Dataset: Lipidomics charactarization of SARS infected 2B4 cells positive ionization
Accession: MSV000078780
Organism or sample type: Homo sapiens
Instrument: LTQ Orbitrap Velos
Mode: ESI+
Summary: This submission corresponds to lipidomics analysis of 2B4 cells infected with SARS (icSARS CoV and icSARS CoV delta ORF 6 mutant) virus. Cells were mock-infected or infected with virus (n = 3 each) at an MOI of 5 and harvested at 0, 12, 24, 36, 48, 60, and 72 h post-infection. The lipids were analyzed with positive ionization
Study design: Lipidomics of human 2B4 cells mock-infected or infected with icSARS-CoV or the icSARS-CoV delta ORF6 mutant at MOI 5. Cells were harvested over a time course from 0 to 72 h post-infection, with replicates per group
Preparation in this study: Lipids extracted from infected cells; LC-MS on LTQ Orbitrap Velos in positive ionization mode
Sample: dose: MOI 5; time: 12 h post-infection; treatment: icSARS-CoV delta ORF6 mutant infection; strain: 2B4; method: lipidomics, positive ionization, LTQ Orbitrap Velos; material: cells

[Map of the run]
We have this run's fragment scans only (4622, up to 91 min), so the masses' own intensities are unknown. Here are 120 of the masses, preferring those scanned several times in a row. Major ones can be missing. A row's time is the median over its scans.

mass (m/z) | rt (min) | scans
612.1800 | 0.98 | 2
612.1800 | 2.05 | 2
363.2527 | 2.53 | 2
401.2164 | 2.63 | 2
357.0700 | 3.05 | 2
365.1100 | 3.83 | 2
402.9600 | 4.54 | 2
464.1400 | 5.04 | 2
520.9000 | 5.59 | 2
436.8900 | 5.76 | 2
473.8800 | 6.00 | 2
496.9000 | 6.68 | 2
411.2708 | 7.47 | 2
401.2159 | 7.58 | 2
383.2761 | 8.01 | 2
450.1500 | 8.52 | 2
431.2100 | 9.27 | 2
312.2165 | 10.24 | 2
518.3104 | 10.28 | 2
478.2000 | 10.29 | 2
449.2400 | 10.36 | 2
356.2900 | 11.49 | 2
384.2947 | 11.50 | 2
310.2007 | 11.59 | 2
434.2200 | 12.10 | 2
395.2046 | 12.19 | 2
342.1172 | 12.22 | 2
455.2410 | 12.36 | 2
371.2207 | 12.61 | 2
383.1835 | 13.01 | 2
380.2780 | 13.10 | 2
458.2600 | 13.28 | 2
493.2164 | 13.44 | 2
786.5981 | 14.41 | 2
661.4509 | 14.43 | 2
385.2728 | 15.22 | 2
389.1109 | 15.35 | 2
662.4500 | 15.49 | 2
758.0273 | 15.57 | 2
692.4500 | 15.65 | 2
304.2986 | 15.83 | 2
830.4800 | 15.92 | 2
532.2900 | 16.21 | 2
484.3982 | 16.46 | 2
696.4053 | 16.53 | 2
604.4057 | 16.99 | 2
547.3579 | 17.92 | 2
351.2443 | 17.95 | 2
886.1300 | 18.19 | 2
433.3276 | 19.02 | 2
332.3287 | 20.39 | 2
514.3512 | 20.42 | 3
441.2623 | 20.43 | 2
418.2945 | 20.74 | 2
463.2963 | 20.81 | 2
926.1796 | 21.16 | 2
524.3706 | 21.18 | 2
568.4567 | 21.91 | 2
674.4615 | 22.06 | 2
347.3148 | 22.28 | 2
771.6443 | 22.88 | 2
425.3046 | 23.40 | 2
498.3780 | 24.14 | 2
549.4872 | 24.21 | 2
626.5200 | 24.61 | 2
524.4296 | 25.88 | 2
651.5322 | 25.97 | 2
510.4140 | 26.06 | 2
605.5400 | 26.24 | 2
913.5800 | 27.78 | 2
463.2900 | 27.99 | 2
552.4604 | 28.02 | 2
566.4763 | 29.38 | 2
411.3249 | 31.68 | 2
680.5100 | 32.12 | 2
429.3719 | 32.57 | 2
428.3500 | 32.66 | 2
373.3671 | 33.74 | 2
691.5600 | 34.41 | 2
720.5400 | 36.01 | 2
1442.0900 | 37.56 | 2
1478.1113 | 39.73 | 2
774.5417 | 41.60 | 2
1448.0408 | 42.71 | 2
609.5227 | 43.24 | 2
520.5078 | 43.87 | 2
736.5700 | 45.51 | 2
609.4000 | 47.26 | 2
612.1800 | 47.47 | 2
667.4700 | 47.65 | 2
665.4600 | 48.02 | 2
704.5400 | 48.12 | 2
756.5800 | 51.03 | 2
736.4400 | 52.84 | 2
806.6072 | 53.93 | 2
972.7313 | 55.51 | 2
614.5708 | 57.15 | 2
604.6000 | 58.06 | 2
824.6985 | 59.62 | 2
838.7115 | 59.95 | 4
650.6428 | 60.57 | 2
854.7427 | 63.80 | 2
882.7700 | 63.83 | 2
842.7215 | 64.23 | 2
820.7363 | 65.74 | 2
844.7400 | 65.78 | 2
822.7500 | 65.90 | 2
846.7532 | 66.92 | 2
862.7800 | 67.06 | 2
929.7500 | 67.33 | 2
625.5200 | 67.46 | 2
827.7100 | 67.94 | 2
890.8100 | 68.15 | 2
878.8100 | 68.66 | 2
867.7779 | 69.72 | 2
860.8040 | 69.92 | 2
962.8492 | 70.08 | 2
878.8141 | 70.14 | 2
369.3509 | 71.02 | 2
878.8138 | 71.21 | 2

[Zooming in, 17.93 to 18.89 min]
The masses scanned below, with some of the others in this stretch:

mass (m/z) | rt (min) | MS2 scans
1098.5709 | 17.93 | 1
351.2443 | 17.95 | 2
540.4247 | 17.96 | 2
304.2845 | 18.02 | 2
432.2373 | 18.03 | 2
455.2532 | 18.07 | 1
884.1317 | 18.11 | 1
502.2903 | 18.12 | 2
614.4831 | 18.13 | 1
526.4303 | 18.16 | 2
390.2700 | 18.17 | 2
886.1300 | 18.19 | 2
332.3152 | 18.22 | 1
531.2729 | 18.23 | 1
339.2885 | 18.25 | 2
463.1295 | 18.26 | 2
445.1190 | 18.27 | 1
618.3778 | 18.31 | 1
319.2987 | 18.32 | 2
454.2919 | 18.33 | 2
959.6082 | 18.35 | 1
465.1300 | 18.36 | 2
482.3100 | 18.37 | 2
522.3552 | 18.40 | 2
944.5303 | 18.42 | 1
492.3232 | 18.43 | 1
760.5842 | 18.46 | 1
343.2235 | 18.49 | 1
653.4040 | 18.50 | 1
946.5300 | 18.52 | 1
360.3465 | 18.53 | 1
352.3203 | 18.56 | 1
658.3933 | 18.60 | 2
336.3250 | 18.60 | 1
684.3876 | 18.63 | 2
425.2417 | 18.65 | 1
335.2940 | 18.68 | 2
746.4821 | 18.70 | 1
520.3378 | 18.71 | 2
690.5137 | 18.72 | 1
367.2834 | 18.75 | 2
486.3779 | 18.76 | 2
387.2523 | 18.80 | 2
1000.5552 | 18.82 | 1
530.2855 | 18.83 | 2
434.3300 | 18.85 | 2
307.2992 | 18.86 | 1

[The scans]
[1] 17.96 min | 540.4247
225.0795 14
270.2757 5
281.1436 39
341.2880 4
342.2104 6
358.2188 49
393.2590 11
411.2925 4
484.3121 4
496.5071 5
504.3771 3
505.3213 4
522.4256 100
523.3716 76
Ion formula C31H58NO6+; adduct and structure open. This scan alone may not settle the call. Some main peaks are unassigned, so the spectrum may be mixed.

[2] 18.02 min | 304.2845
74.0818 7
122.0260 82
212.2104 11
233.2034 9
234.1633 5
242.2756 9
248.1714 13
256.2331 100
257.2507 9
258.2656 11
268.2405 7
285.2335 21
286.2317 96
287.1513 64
Best ion formula, uncertain: C17H38NO3+. This scan alone may not settle the call. Some main peaks are unassigned, so the spectrum may be mixed.

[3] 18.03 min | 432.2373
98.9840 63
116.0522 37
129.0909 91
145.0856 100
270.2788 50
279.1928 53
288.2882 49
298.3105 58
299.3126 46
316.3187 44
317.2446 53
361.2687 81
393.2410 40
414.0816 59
Best ion formula, uncertain: C24H34NO6+. This scan alone may not settle the call.

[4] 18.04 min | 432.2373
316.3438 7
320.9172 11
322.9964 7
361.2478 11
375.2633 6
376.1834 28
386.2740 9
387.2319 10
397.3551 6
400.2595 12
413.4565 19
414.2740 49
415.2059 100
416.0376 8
Best ion formula, uncertain: C24H34NO6+. This scan alone may not settle the call. Some main peaks are unassigned, so the spectrum may be mixed.

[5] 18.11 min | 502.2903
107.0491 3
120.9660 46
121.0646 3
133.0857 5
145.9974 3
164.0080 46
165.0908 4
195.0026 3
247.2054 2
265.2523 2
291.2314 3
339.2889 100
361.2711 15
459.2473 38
Likely formula C23H46NO7P ([M+Na]+, ion C23H46NNaO7P+). Likely class: Glycerophospholipids.
Annotated peaks:
  133.0857: C6H13O3+
  164.0080: C2H8NNaO4P+
  165.0908: C10H13O2+
  339.2889: C21H39O3+ (C2H7NNaO4P lost)
  361.2711: C21H38NaO3+ (C2H8NO4P lost)
  459.2473: C21H41NaO7P+ (C2H5N lost)

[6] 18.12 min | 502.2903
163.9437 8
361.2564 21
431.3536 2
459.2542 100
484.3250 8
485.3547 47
Best ion formula, uncertain: C23H46NNaO7P+. Some main peaks are unassigned, so the spectrum may be mixed.

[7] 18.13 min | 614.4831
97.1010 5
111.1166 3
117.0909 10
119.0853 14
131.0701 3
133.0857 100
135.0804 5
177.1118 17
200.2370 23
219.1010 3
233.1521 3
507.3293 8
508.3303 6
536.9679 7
Ion formula C31H68NO10+; adduct and structure open. Likely class: Organooxygen compounds.
Annotated peaks:
  97.1010: C7H13+
  117.0909: C6H13O2+
  119.0853: C9H11+
  133.0857: C6H13O3+
  135.0804: C9H11O+
  177.1118: C8H17O4+
  200.2370: C13H30N+

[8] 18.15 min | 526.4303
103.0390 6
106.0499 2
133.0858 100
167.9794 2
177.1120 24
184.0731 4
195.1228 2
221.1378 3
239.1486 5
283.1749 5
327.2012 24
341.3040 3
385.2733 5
Likely formula C27H56O8 ([M+NH4]+, ion C27H60NO8+). Likely class: Organooxygen compounds.
Ranked candidates for C27H56O8 [M+NH4]+:
  CCCCCCCCCCCCCOCCOCCOCCOCCOCCOCCOCCO: 0.17
  CCCCCCCCCCCC(C)OCCOCCOCCOCCOCCOCCOCCO (in silico): 0.09
  something else: 0.74
Annotated peaks:
  103.0390: C4H7O3+
  239.1486: C10H23O6+
  283.1749: C12H27O7+
  327.2012: C14H31O8+ (C13H29N lost)

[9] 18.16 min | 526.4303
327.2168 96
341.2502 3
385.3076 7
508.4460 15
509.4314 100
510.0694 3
Ion formula C27H60NO8+; adduct and structure open. This scan alone may not settle the call. Some main peaks are unassigned, so the spectrum may be mixed.

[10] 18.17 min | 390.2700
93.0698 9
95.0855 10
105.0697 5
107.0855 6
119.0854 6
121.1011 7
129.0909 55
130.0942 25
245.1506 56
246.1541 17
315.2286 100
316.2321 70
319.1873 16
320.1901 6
Low-mass fragments fit 129.0909 C7H13O2+, 121.1011 C9H13+, 119.0854 C9H11+, 107.0855 C8H11+, 105.0697 C8H9+, 95.0855 C7H11+, 93.0698 C7H9+.

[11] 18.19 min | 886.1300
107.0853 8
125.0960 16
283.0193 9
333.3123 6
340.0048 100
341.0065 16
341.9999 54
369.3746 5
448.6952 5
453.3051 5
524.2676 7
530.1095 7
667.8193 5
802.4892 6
Low-mass fragments fit 125.0960 C8H13O+, 107.0853 C8H11+.

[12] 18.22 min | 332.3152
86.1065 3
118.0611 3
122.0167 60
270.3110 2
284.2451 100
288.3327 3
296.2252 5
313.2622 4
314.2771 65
Best ion formula, uncertain: C19H42NO3+. This scan alone may not settle the call. Some main peaks are unassigned, so the spectrum may be mixed.

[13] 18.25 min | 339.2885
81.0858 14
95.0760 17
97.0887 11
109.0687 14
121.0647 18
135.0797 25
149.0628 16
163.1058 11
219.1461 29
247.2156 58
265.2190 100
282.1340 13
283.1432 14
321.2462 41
Best ion formula, uncertain: C21H39O3+. This scan alone may not settle the call. Some main peaks are unassigned, so the spectrum may be mixed.

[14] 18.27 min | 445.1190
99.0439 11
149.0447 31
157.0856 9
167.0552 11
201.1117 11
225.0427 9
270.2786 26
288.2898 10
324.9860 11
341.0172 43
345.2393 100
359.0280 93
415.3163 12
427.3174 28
Likely siloxane background ion.

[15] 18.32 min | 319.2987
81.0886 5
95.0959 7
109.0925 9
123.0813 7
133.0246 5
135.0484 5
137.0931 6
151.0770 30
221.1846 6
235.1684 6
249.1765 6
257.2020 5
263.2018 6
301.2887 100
Best ion formula, uncertain: C22H39O+.
Annotated peaks:
  301.2887: C22H37+ (H2O lost)

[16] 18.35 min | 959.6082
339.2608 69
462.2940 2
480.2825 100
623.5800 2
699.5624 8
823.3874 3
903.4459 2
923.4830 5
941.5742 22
Probably LPE 18:1, C23H46NO7P, as [2M+H]+. This ion alone may not settle the call.
Annotated peaks:
  941.5742: C46H89NO14P2+•

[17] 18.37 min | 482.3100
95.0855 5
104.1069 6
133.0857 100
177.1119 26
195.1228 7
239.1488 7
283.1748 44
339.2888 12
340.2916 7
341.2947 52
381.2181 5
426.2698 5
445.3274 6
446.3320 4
Low-mass fragments fit 133.0857 C6H13O3+, 104.1069 C5H14NO+.

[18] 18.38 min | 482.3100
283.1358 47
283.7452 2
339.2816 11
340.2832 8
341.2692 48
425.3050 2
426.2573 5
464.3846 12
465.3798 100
Best ion formula, uncertain: C26H44NO7+. Some main peaks are unassigned, so the spectrum may be mixed.

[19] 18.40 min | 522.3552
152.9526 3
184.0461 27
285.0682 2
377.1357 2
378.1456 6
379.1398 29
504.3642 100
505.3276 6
Ion formula C26H53NO7P+; adduct and structure open. This scan alone may not settle the call. Some main peaks are unassigned, so the spectrum may be mixed.

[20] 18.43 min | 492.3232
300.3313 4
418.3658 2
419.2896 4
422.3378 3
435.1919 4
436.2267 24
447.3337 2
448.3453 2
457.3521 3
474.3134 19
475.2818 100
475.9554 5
Best ion formula, uncertain: C28H47NO4P+. This ion alone may not settle the call.

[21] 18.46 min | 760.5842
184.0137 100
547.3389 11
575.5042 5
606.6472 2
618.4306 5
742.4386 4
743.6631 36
Ion formula C42H83NO8P+; adduct and structure open. Likely class: Glycerophospholipids.
Annotated peaks:
  547.3389: C28H52O8P+
  575.5042: C37H67O4+

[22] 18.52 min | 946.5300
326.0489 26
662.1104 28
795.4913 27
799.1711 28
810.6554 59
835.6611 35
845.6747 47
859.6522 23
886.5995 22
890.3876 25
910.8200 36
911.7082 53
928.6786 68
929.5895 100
Best ion formula, uncertain: C47H80NO18+. This scan alone may not settle the call. Some main peaks are unassigned, so the spectrum may be mixed.

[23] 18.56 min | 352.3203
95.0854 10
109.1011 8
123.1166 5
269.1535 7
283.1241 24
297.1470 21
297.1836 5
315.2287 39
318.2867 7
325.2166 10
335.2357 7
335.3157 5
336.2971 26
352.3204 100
Ion formula C22H42NO2+; adduct and structure open. This scan alone may not settle the call. Some main peaks are unassigned, so the spectrum may be mixed.

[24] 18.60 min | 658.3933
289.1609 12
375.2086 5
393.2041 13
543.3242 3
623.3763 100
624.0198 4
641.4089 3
Ion formula C37H56NO9+; adduct and structure open. This scan alone may not settle the call.

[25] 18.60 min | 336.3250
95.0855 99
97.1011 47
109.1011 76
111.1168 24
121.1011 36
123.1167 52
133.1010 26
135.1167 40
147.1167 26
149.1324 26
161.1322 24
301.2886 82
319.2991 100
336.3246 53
A weak lead: FA 22:2 amide, C22H41NO, [M+H]+.
Annotated peaks:
  95.0855: C7H11+
  97.1011: C7H13+
  109.1011: C8H13+
  111.1168: C8H15+
  121.1011: C9H13+
  123.1167: C9H15+
  133.1010: C10H13+
  135.1167: C10H15+
  147.1167: C11H15+
  149.1324: C11H17+ (C11H25NO lost)
  161.1322: C12H17+
  301.2886: C22H37+ (H2O + NH3 lost)
  319.2991: C22H39O+ (NH3 lost)
  336.3246: C22H42NO+ (precursor)

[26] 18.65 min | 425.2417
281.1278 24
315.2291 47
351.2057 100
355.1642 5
Formula candidates: C21H39NaO5P+ 0.10.

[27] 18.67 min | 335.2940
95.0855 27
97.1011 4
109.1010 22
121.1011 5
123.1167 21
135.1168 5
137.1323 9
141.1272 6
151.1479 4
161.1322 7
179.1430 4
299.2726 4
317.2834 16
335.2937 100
Likely formula C22H38O2 ([M+H]+, ion C22H39O2+). Likely class: Fatty Acyls.
Annotated peaks:
  95.0855: C7H11+
  97.1011: C7H13+
  109.1010: C8H13+
  121.1011: C9H13+
  123.1167: C9H15+
  135.1168: C10H15+
  137.1323: C10H17+ (C12H22O2 lost)
  141.1272: C9H17O+ (C13H22O lost)
  151.1479: C11H19+ (C11H20O2 lost)
  161.1322: C12H17+ (C10H22O2 lost)
  179.1430: C12H19O+ (C10H20O lost)
  299.2726: C22H35+ (2 H2O lost)
  317.2834: C22H37O+ (H2O lost)
  335.2937: C22H39O2+ (precursor)

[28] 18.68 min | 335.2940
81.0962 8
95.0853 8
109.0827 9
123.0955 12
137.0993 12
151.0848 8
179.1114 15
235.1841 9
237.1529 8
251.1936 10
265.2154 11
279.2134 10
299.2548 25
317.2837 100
Best ion formula, uncertain: C22H39O2+.
Annotated peaks:
  95.0853: C7H11+
  265.2154: C17H29O2+ (C5H10 lost)
  317.2837: C22H37O+ (H2O lost)

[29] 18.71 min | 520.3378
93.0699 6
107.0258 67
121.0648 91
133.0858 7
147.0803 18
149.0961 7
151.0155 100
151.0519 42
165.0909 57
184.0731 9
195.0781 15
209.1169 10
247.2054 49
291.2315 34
Formula candidates: C26H51NO7P+ 0.71. Top candidate: [M+H]+ of C26H50NO7P. Assuming C26H51NO7P+: peaks explained: 291.2315 C19H31O2+, 247.2054 C17H27O+, 209.1169 C12H17O3+, 195.0781 C7H16O4P+, 184.0731 C5H15NO4P+, 165.0909 C10H13O2+, 151.0519 C5H12O3P+, 151.0155 C4H8O4P+, 149.0961 C10H13O+, 147.0803 C10H11O+, 121.0648 C8H9O+, 93.0699 C7H9+.

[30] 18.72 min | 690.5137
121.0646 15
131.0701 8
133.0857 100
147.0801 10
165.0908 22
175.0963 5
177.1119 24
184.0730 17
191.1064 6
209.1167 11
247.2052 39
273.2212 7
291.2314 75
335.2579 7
Likely formula C37H68O10 ([M+NH4]+, ion C37H72NO10+). Likely class: Phenol ethers.
Ranked candidates for C37H68O10 [M+NH4]+:
  CCCCCCCCCc1ccc(OCCOCCOCCOCCOCCOCCOCCOCCOCCOCCCC)cc1: 0.13
  CCCCCCCCCc1ccc(OCCOCCOCCOCCOCCOCCOCCOCCOCCOC(C)(C)C)cc1 (in silico): 0.07
  something else: 0.80
Annotated peaks:
  121.0646: C8H9O+
  131.0701: C6H11O3+
  147.0801: C10H11O+
  165.0908: C10H13O2+
  175.0963: C8H15O4+
  191.1064: C12H15O2+
  209.1167: C12H17O3+
  247.2052: C17H27O+
  273.2212: C19H29O+
  291.2314: C19H31O2+
  335.2579: C21H35O3+

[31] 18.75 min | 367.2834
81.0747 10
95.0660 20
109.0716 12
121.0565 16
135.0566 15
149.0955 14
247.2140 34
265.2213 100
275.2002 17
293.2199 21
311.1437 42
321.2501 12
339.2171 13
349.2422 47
Best ion formula, uncertain: C22H39O4+. This scan alone may not settle the call. Some main peaks are unassigned, so the spectrum may be mixed.

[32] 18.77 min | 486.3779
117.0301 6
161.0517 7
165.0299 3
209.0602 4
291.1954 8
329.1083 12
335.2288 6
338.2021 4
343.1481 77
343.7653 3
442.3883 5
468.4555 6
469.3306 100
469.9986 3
Best ion formula, uncertain: C27H52NO6+. This scan alone may not settle the call. Some main peaks are unassigned, so the spectrum may be mixed.

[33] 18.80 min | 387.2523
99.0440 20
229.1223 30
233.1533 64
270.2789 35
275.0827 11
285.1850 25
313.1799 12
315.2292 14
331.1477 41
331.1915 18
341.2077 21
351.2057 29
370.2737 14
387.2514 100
Best ion formula, uncertain: C24H35O4+.
Annotated peaks:
  99.0440: C5H7O2+
  229.1223: C15H17O2+ (C9H18O2 lost)
  233.1533: C15H21O2+ (C9H14O2 lost)
  285.1850: C19H25O2+ (C5H10O2 lost)
  313.1799: C20H25O3+ (C4H10O lost)
  331.1915: C20H27O4+ (C4H8 lost)
  387.2514: C24H35O4+ (precursor)

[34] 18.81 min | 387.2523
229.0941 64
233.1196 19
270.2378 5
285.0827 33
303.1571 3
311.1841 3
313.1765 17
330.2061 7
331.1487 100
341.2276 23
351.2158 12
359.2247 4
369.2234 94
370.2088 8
Best ion formula, uncertain: C24H35O4+. This scan alone may not settle the call. Some main peaks are unassigned, so the spectrum may be mixed.

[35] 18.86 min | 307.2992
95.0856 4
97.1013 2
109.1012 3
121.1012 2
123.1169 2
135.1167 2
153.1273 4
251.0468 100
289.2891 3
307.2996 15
Best ion formula, uncertain: C21H39O+. Some main peaks are unassigned, so the spectrum may be mixed.

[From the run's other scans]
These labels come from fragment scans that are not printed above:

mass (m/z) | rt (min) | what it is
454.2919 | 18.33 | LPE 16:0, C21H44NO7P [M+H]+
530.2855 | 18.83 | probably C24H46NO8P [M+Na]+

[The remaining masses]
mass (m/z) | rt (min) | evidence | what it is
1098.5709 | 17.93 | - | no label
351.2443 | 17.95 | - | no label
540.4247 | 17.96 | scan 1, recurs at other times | probably C31H58NO6+ (the spectrum may be mixed) (perhaps background, or a peak's tail)
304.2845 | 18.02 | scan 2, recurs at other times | tentatively C17H38NO3+ (the spectrum may be mixed) (perhaps background, or a peak's tail)
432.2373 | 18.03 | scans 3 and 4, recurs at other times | tentatively C24H34NO6+ (perhaps background, or a peak's tail)
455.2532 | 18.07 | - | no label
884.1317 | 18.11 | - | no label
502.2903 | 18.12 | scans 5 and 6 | probably C23H46NO7P [M+Na]+
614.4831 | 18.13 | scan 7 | C31H68NO10+
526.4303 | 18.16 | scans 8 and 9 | probably C27H56O8 [M+NH4]+
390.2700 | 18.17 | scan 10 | no label
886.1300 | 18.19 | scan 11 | no label
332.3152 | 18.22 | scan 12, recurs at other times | tentatively C19H42NO3+ (the spectrum may be mixed) (perhaps background, or a peak's tail)
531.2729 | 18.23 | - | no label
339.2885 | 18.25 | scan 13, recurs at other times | tentatively C21H39O3+ (the spectrum may be mixed) (perhaps background, or a peak's tail)
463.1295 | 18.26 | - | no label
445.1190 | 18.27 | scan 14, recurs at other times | probably a siloxane background ion (perhaps background, or a peak's tail)
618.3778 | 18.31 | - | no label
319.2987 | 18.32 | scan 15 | tentatively C22H39O+
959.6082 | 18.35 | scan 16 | likely LPE 18:1, C23H46NO7P [2M+H]+
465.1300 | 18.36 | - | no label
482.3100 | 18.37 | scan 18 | tentatively C26H44NO7+ (the spectrum may be mixed)
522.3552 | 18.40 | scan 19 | probably C26H53NO7P+ (the spectrum may be mixed)
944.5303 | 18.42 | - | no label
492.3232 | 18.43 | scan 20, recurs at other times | tentatively C28H47NO4P+ (perhaps background, or a peak's tail)
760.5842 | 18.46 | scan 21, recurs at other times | C42H83NO8P+ (perhaps background, or a peak's tail)
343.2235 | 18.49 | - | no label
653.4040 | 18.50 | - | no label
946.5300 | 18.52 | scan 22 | tentatively C47H80NO18+ (the spectrum may be mixed)
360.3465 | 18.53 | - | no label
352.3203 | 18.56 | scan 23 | probably C22H42NO2+ (the spectrum may be mixed)
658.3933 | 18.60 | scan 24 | probably C37H56NO9+
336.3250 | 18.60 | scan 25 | tentatively FA 22:2 amide, C22H41NO [M+H]+, usually a lab contaminant
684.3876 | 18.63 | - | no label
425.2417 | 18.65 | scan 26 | no label
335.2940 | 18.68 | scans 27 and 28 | probably C22H38O2 [M+H]+
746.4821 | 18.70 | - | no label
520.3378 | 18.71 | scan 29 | no label
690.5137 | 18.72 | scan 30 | probably C37H68O10 [M+NH4]+
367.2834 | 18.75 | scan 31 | tentatively C22H39O4+ (the spectrum may be mixed)
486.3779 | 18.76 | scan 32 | tentatively C27H52NO6+ (the spectrum may be mixed)
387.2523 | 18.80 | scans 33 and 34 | tentatively C24H35O4+
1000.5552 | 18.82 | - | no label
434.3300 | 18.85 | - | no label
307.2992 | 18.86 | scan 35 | tentatively C21H39O+ (the spectrum may be mixed)